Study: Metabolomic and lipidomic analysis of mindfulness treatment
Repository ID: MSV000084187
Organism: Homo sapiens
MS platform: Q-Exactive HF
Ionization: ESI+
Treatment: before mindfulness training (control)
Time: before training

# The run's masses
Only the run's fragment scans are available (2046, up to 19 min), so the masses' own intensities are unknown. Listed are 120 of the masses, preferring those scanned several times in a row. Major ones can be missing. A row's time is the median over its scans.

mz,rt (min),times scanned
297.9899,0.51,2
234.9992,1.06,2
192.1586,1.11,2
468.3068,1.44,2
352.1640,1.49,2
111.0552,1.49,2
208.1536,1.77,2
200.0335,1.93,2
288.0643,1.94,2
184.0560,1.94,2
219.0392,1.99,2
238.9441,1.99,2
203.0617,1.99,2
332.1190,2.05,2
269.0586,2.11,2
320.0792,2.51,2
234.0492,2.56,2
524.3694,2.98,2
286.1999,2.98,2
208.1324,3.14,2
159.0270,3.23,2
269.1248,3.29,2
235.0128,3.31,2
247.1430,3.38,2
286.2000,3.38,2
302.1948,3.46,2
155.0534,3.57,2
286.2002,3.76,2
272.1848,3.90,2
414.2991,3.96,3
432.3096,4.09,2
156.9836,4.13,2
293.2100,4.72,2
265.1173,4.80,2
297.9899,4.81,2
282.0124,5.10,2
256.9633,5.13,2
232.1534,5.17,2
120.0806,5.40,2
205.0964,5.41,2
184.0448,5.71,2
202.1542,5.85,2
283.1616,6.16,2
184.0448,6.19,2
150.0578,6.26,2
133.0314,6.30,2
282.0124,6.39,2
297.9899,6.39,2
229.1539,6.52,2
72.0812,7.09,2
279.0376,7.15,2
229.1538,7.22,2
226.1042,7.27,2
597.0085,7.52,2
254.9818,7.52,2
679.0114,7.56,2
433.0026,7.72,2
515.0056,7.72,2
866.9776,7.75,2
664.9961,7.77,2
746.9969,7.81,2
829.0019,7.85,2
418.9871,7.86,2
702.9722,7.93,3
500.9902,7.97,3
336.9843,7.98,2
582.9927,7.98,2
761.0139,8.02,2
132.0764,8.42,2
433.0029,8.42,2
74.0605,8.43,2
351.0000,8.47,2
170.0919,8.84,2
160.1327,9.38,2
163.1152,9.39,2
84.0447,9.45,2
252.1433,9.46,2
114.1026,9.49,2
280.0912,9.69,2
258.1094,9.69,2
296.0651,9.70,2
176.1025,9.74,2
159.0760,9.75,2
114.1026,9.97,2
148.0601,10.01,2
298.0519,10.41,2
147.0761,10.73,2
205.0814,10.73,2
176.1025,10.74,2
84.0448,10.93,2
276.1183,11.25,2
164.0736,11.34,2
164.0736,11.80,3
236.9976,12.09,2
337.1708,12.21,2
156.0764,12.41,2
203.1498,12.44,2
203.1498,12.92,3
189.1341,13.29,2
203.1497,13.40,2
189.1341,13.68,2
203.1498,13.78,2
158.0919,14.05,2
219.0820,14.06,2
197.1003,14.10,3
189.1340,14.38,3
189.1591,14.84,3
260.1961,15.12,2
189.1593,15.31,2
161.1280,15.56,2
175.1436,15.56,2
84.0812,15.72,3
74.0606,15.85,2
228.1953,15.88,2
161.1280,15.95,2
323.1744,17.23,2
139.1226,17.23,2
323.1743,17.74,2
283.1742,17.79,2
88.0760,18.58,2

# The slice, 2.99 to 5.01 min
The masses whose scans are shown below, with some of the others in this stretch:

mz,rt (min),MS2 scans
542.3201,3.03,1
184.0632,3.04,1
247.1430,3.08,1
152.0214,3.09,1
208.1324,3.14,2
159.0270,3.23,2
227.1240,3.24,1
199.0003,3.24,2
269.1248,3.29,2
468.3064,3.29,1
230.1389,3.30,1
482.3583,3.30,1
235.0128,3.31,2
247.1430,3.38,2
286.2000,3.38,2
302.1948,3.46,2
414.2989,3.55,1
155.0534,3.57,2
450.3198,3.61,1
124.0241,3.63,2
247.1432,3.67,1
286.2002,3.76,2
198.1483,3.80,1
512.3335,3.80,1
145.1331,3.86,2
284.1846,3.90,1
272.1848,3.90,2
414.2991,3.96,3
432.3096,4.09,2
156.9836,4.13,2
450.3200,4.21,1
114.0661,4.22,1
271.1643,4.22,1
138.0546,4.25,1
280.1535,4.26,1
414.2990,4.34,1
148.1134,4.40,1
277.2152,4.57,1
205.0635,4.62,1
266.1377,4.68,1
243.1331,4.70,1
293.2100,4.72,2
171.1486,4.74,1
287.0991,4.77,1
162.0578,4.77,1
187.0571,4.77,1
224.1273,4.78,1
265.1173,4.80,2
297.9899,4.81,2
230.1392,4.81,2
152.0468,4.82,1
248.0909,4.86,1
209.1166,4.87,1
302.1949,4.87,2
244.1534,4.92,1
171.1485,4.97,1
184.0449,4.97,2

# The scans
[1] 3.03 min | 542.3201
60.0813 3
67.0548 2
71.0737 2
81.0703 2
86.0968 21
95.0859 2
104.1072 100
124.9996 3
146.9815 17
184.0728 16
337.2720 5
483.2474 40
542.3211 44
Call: C26H50NNaO7P+; most likely C26H50NO7P as [M+Na]+. No structure assigned. (p = 0.98).
Fragment ions:
m/z 542.3211 C26H50NNaO7P+ (precursor)
m/z 483.2474 C23H41NaO7P+
m/z 337.2720 C19H38NaO3+
m/z 146.9815 C2H5NaO4P+
m/z 104.1072 C5H14NO+
m/z 86.0968 C5H12N+

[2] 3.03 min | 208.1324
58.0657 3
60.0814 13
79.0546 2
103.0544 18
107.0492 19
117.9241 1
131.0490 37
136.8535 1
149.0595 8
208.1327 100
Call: Ion formula C12H18NO2+; adduct and structure open. (p = 1.00).
Fragment ions:
m/z 208.1327 C12H18NO2+ (precursor)
m/z 149.0595 C9H9O2+
m/z 131.0490 C9H7O+
m/z 107.0492 C7H7O+
m/z 103.0544 C8H7+
m/z 79.0546 C6H7+
m/z 60.0814 C3H10N+
m/z 58.0657 C3H8N+

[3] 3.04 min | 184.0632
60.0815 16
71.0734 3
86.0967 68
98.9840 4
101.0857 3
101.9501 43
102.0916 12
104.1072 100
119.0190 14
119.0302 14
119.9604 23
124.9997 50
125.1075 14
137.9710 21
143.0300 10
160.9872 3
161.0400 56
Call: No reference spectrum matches. Formula: undetermined. Neutral losses: SO3 to 104.1072. Fragments with one fitting formula: 104.1072 C5H14NO+, 102.0916 C5H12NO+, 86.0967 C5H12N+, 60.0815 C3H10N+. Possible markers: 104.1072 (choline).

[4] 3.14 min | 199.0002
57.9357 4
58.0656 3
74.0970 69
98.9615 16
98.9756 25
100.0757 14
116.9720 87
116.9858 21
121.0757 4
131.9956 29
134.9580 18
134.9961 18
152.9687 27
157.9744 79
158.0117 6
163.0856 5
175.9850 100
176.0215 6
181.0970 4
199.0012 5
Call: Likely inorganic or metal-containing ion. (p = 0.80)

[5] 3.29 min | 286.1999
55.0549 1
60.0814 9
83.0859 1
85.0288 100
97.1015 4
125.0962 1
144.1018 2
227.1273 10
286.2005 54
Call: Ion formula C15H28NO4+; adduct and structure open. (p = 1.00). Class: Fatty Acyls.
Fragment ions:
m/z 286.2005 C15H28NO4+ (precursor)
m/z 227.1273 C12H19O4+
m/z 97.1015 C7H13+
m/z 85.0288 C4H5O2+
m/z 60.0814 C3H10N+

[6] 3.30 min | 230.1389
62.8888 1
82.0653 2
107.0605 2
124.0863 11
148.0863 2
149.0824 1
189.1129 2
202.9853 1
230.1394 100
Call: Ion formula C12H16N5+; adduct and structure open. (p = 0.94). Class: Diazines.
Fragment ions:
m/z 230.1394 C12H16N5+ (precursor)
m/z 189.1129 C10H13N4+
m/z 149.0824 C7H9N4+
m/z 148.0863 C8H10N3+
m/z 124.0863 C6H10N3+
m/z 107.0605 C6H7N2+
m/z 82.0653 C5H8N+

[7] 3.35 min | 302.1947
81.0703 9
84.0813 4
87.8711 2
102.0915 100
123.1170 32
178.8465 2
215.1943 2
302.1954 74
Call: C15H28NO5+; most likely C15H27NO5 as [M+H]+. No structure assigned. (p = 0.98).
Fragment ions:
m/z 302.1954 C15H28NO5+ (precursor)
m/z 123.1170 C9H15+
m/z 102.0915 C5H12NO+
m/z 84.0813 C5H10N+
m/z 81.0703 C6H9+
Ranked candidates for C15H27NO5 [M+H]+:
CC1(C)CC(OC(=O)CCC(=O)O)CC(C)(C)N1CCO (0.60)
CC1(C)CC(O)CC(C)(C)N1CCOC(=O)CCC(=O)O (0.05)
CCON1C(C)(C)CC(OC(=O)CCC(=O)O)CC1(C)C (0.04)
CC(O)N1C(C)(C)CC(OC(=O)CCC(=O)O)CC1(C)C (0.03)
not listed (0.28)

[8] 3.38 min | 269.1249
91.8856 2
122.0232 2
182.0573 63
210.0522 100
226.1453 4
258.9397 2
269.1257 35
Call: Ion formula C14H18N2NaO2+; adduct and structure open. Another ion of the same compound would help confirm this. (p = 0.93).
Fragment ions:
m/z 269.1257 C14H18N2NaO2+ (precursor)
m/z 210.0522 C11H9NNaO2+
m/z 182.0573 C10H9NNaO+

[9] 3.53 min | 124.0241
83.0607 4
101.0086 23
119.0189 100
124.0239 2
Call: Probably not a sample metabolite as such: magnesium adduct ion, MgC4H6NO2+. A better scan would help confirm this. (p = 0.89)

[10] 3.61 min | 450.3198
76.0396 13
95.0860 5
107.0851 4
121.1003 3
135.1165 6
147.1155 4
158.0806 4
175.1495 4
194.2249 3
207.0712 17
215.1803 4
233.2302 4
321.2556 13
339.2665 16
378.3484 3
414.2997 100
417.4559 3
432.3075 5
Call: Best ion formula, uncertain: C26H44NO5+. Another ion of the same compound would help confirm this. (p = 0.67).
Fragment ions:
m/z 414.2997 C26H40NO3+
m/z 158.0806 C7H12NO3+
m/z 135.1165 C10H15+
m/z 95.0860 C7H11+
m/z 76.0396 C2H6NO2+

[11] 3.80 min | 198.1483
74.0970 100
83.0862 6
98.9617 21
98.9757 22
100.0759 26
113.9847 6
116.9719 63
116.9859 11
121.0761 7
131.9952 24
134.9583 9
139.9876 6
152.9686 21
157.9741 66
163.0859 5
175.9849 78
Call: Ion formula C11H20NO2+; adduct and structure open. Much of the strong signal is not assigned to this ion.

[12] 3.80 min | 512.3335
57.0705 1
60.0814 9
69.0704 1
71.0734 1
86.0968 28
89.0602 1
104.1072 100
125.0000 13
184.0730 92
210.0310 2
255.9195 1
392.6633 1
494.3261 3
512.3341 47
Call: Tentatively the lipid LPC 16:0;O (C24H50NO8P, [M+H]+). (p = 0.99).
Fragment ions:
m/z 512.3341 C24H51NO8P+ (precursor)
m/z 184.0730 C5H15NO4P+
m/z 125.0000 C2H6O4P+
m/z 104.1072 C5H14NO+
m/z 86.0968 C5H12N+
m/z 60.0814 C3H10N+

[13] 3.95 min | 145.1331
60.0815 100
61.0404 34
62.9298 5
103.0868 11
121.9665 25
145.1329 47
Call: [M+H]+ of C7H16N2O; a weak lead is 1,3-Dipropan-2-ylurea, CC(C)NC(=O)NC(C)C or something close to it. (p = 0.63). Class: Organic carbonic acids and derivatives.
Fragment ions:
m/z 145.1329 C7H17N2O+ (precursor)
m/z 103.0868 C4H11N2O+
m/z 60.0815 C3H10N+
Ranked candidates for C7H16N2O [M+H]+:
1,3-Dipropan-2-ylurea, CC(C)NC(=O)NC(C)C (0.40)
not listed (0.60)

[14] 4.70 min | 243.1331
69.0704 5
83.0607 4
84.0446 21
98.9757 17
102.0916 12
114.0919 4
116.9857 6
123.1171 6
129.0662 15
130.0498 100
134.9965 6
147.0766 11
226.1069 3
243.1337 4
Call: C11H19N2O4+; most likely C11H18N2O4 as [M+H]+. No structure assigned. (p = 0.72).
Fragment ions:
m/z 243.1337 C11H19N2O4+ (precursor)
m/z 147.0766 C5H11N2O3+
m/z 130.0498 C5H8NO3+
m/z 129.0662 C5H9N2O2+
m/z 123.1171 C9H15+
m/z 114.0919 C6H12NO+
m/z 102.0916 C5H12NO+
m/z 84.0446 C4H6NO+
m/z 83.0607 C4H7N2+
m/z 69.0704 C5H9+

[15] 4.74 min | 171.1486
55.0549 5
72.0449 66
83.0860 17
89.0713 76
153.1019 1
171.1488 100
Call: C9H19N2O+; most likely C9H18N2O as [M+H]+. No structure assigned. (p = 0.91).
Fragment ions:
m/z 171.1488 C9H19N2O+ (precursor)
m/z 89.0713 C3H9N2O+
m/z 83.0860 C6H11+
m/z 72.0449 C3H6NO+
m/z 55.0549 C4H7+
Ranked candidates for C9H18N2O [M+H]+:
3-Cyclohexyl-1,1-dimethylurea, CN(C)C(=O)NC1CCCCC1 (0.28)
not listed (0.72)

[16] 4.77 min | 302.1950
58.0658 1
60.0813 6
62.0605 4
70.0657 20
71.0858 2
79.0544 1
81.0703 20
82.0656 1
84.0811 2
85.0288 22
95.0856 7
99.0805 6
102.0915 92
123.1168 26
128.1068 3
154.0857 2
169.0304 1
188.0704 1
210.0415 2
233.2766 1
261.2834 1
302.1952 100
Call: C15H28NO5+; most likely C15H27NO5 as [M+H]+. No structure assigned. (p = 0.93).
Fragment ions:
m/z 302.1952 C15H28NO5+ (precursor)
m/z 123.1168 C9H15+
m/z 102.0915 C5H12NO+
m/z 99.0805 C6H11O+
m/z 95.0856 C7H11+
m/z 85.0288 C4H5O2+
m/z 81.0703 C6H9+
m/z 70.0657 C4H8N+
m/z 62.0605 C2H8NO+
m/z 60.0813 C3H10N+
Ranked candidates for C15H27NO5 [M+H]+:
CC1(C)CC(OC(=O)CCC(=O)O)CC(C)(C)N1CCO (0.57)
CC1(C)CC(O)CC(C)(C)N1CCOC(=O)CCC(=O)O (0.05)
CCON1C(C)(C)CC(OC(=O)CCC(=O)O)CC1(C)C (0.04)
CC(O)N1C(C)(C)CC(OC(=O)CCC(=O)O)CC1(C)C (0.03)
not listed (0.31)

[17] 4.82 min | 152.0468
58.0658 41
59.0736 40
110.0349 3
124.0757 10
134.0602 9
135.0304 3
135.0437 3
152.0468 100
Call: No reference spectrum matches. Ranked ion formulas (unconfirmed): C4H11NO3P+ 0.17. Fragments with one fitting formula: 110.0349 C4H4N3O+, 58.0658 C3H8N+.

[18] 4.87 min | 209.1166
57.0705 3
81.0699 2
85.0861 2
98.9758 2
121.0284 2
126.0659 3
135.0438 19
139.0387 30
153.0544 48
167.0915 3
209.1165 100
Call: C12H17O3+; most likely C12H16O3 as [M+H]+. No structure assigned. (p = 0.84).
Fragment ions:
m/z 209.1165 C12H17O3+ (precursor)
m/z 153.0544 C8H9O3+
m/z 139.0387 C7H7O3+
m/z 135.0438 C8H7O2+
m/z 121.0284 C7H5O2+
m/z 57.0705 C4H9+

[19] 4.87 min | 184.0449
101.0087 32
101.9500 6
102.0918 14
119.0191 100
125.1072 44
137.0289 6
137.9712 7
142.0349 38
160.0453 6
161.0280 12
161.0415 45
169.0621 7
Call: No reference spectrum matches. Formula: undetermined. Neutral losses: C2H2O to 142.0349.

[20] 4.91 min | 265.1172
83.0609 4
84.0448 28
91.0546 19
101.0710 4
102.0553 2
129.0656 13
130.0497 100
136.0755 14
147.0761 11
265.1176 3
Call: Neutral formula C13H16N2O4 ([M+H]+); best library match Phenylacetylglutamine, SMILES N=C(O)CCC(N=C(O)Cc1ccccc1)C(=O)O. Stereochemistry is not determined.
Fragment ions:
m/z 265.1176 C13H17N2O4+ (precursor)
m/z 147.0761 C5H11N2O3+
m/z 136.0755 C8H10NO+ (piece *N=C(O)Cc1ccccc1)
m/z 130.0497 C5H8NO3+ (piece *C(CCC(=N)O)C(=O)O)
m/z 129.0656 C5H9N2O2+
m/z 102.0553 C4H8NO2+
m/z 101.0710 C4H9N2O+
m/z 91.0546 C7H7+ benzyl/tropylium
m/z 84.0448 C4H6NO+
m/z 83.0609 C4H7N2+

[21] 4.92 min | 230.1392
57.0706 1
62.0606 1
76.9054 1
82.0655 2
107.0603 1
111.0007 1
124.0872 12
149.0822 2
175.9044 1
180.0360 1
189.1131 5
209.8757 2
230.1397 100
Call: Ion formula C12H16N5+; adduct and structure open. (p = 0.92). Class: Diazines. A better scan would help confirm this.
Fragment ions:
m/z 230.1397 C12H16N5+ (precursor)
m/z 189.1131 C10H13N4+
m/z 149.0822 C7H9N4+
m/z 124.0872 C6H10N3+
m/z 107.0603 C6H7N2+
m/z 82.0655 C5H8N+
m/z 57.0706 C4H9+

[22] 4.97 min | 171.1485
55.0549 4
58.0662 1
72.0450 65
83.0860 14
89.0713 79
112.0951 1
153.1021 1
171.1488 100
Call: C9H19N2O+; most likely C9H18N2O as [M+H]+. No structure assigned. (p = 0.91).
Fragment ions:
m/z 171.1488 C9H19N2O+ (precursor)
m/z 89.0713 C3H9N2O+
m/z 83.0860 C6H11+
m/z 72.0450 C3H6NO+
m/z 55.0549 C4H7+
Ranked candidates for C9H18N2O [M+H]+:
3-Cyclohexyl-1,1-dimethylurea, CN(C)C(=O)NC1CCCCC1 (0.28)
not listed (0.72)

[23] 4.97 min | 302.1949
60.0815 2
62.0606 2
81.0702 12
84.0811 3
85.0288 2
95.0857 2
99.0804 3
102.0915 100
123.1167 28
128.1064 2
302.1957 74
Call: C15H28NO5+; most likely C15H27NO5 as [M+H]+. No structure assigned. (p = 0.98).
Fragment ions:
m/z 302.1957 C15H28NO5+ (precursor)
m/z 123.1167 C9H15+
m/z 102.0915 C5H12NO+
m/z 81.0702 C6H9+
Ranked candidates for C15H27NO5 [M+H]+:
CC1(C)CC(OC(=O)CCC(=O)O)CC(C)(C)N1CCO (0.60)
CC1(C)CC(O)CC(C)(C)N1CCOC(=O)CCC(=O)O (0.05)
CCON1C(C)(C)CC(OC(=O)CCC(=O)O)CC1(C)C (0.04)
CC(O)N1C(C)(C)CC(OC(=O)CCC(=O)O)CC1(C)C (0.03)
not listed (0.28)

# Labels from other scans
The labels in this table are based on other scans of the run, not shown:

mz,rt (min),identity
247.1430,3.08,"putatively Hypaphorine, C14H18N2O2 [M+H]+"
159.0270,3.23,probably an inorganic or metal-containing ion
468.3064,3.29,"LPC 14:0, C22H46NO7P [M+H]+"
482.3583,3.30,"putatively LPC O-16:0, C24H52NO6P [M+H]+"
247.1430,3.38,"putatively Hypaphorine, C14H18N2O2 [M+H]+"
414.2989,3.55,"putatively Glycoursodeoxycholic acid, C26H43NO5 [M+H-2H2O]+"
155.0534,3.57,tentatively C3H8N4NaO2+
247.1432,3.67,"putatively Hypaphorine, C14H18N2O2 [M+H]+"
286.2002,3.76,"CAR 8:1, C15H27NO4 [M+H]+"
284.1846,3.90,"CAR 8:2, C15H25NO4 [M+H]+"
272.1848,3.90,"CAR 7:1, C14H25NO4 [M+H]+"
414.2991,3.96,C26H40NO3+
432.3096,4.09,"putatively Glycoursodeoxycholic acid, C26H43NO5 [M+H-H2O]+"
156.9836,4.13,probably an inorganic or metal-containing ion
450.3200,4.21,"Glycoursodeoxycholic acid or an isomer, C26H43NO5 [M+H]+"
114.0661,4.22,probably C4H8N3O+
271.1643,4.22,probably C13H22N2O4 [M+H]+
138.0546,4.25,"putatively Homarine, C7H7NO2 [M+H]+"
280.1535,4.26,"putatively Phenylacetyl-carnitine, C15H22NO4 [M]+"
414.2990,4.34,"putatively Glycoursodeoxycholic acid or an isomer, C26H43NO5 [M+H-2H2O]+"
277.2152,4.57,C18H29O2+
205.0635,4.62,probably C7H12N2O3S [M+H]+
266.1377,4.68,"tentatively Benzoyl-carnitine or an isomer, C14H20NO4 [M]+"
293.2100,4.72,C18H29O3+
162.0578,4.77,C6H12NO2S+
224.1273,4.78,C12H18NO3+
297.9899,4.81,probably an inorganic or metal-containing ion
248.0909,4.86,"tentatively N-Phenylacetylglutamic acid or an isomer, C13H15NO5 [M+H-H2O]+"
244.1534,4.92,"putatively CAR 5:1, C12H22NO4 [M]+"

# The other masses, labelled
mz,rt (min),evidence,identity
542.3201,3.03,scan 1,probably C26H50NO7P [M+Na]+
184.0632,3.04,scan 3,unknown
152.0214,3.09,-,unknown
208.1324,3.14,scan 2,C12H18NO2+
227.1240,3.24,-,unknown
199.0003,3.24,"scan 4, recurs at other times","probably an inorganic or metal-containing ion (perhaps background, or a peak's tail)"
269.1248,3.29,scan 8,probably C14H18N2NaO2+
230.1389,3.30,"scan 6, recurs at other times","C12H16N5+ (perhaps background, or a peak's tail)"
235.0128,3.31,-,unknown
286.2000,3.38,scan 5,C15H28NO4+
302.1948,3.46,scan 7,probably C15H27NO5 [M+H]+
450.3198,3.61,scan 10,tentatively C26H44NO5+
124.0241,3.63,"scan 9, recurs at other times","probably a magnesium adduct ion (perhaps background, or a peak's tail)"
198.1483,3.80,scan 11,probably C11H20NO2+ (the spectrum may be mixed)
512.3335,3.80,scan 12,"tentatively LPC 16:0;O, C24H50NO8P [M+H]+"
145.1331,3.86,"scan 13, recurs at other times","tentatively 1,3-Dipropan-2-ylurea or an isomer, C7H16N2O [M+H]+, usually a lab contaminant (perhaps background, or a peak's tail)"
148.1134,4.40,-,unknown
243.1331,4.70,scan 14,probably C11H18N2O4 [M+H]+
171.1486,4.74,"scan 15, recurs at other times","probably C9H18N2O [M+H]+ (perhaps background, or a peak's tail)"
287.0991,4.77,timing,probably [M+Na]+ of the molecule that gives 265.1173 (putatively Phenylacetylglutamine)
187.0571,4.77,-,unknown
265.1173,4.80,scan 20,"putatively Phenylacetylglutamine, C13H16N2O4 [M+H]+"
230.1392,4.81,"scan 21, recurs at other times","probably C12H16N5+ (perhaps background, or a peak's tail)"
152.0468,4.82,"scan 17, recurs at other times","unknown (perhaps background, or a peak's tail)"
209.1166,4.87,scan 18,probably C12H16O3 [M+H]+
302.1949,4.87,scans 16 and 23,probably C15H27NO5 [M+H]+
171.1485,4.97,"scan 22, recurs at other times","probably C9H18N2O [M+H]+ (perhaps background, or a peak's tail)"
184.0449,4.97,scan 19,unknown

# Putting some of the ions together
- At 4.80 min, 2 masses probably come from one molecule, putatively Phenylacetylglutamine (C13H16N2O4): 265.1173 [M+H]+ and 287.0991 [M+Na]+.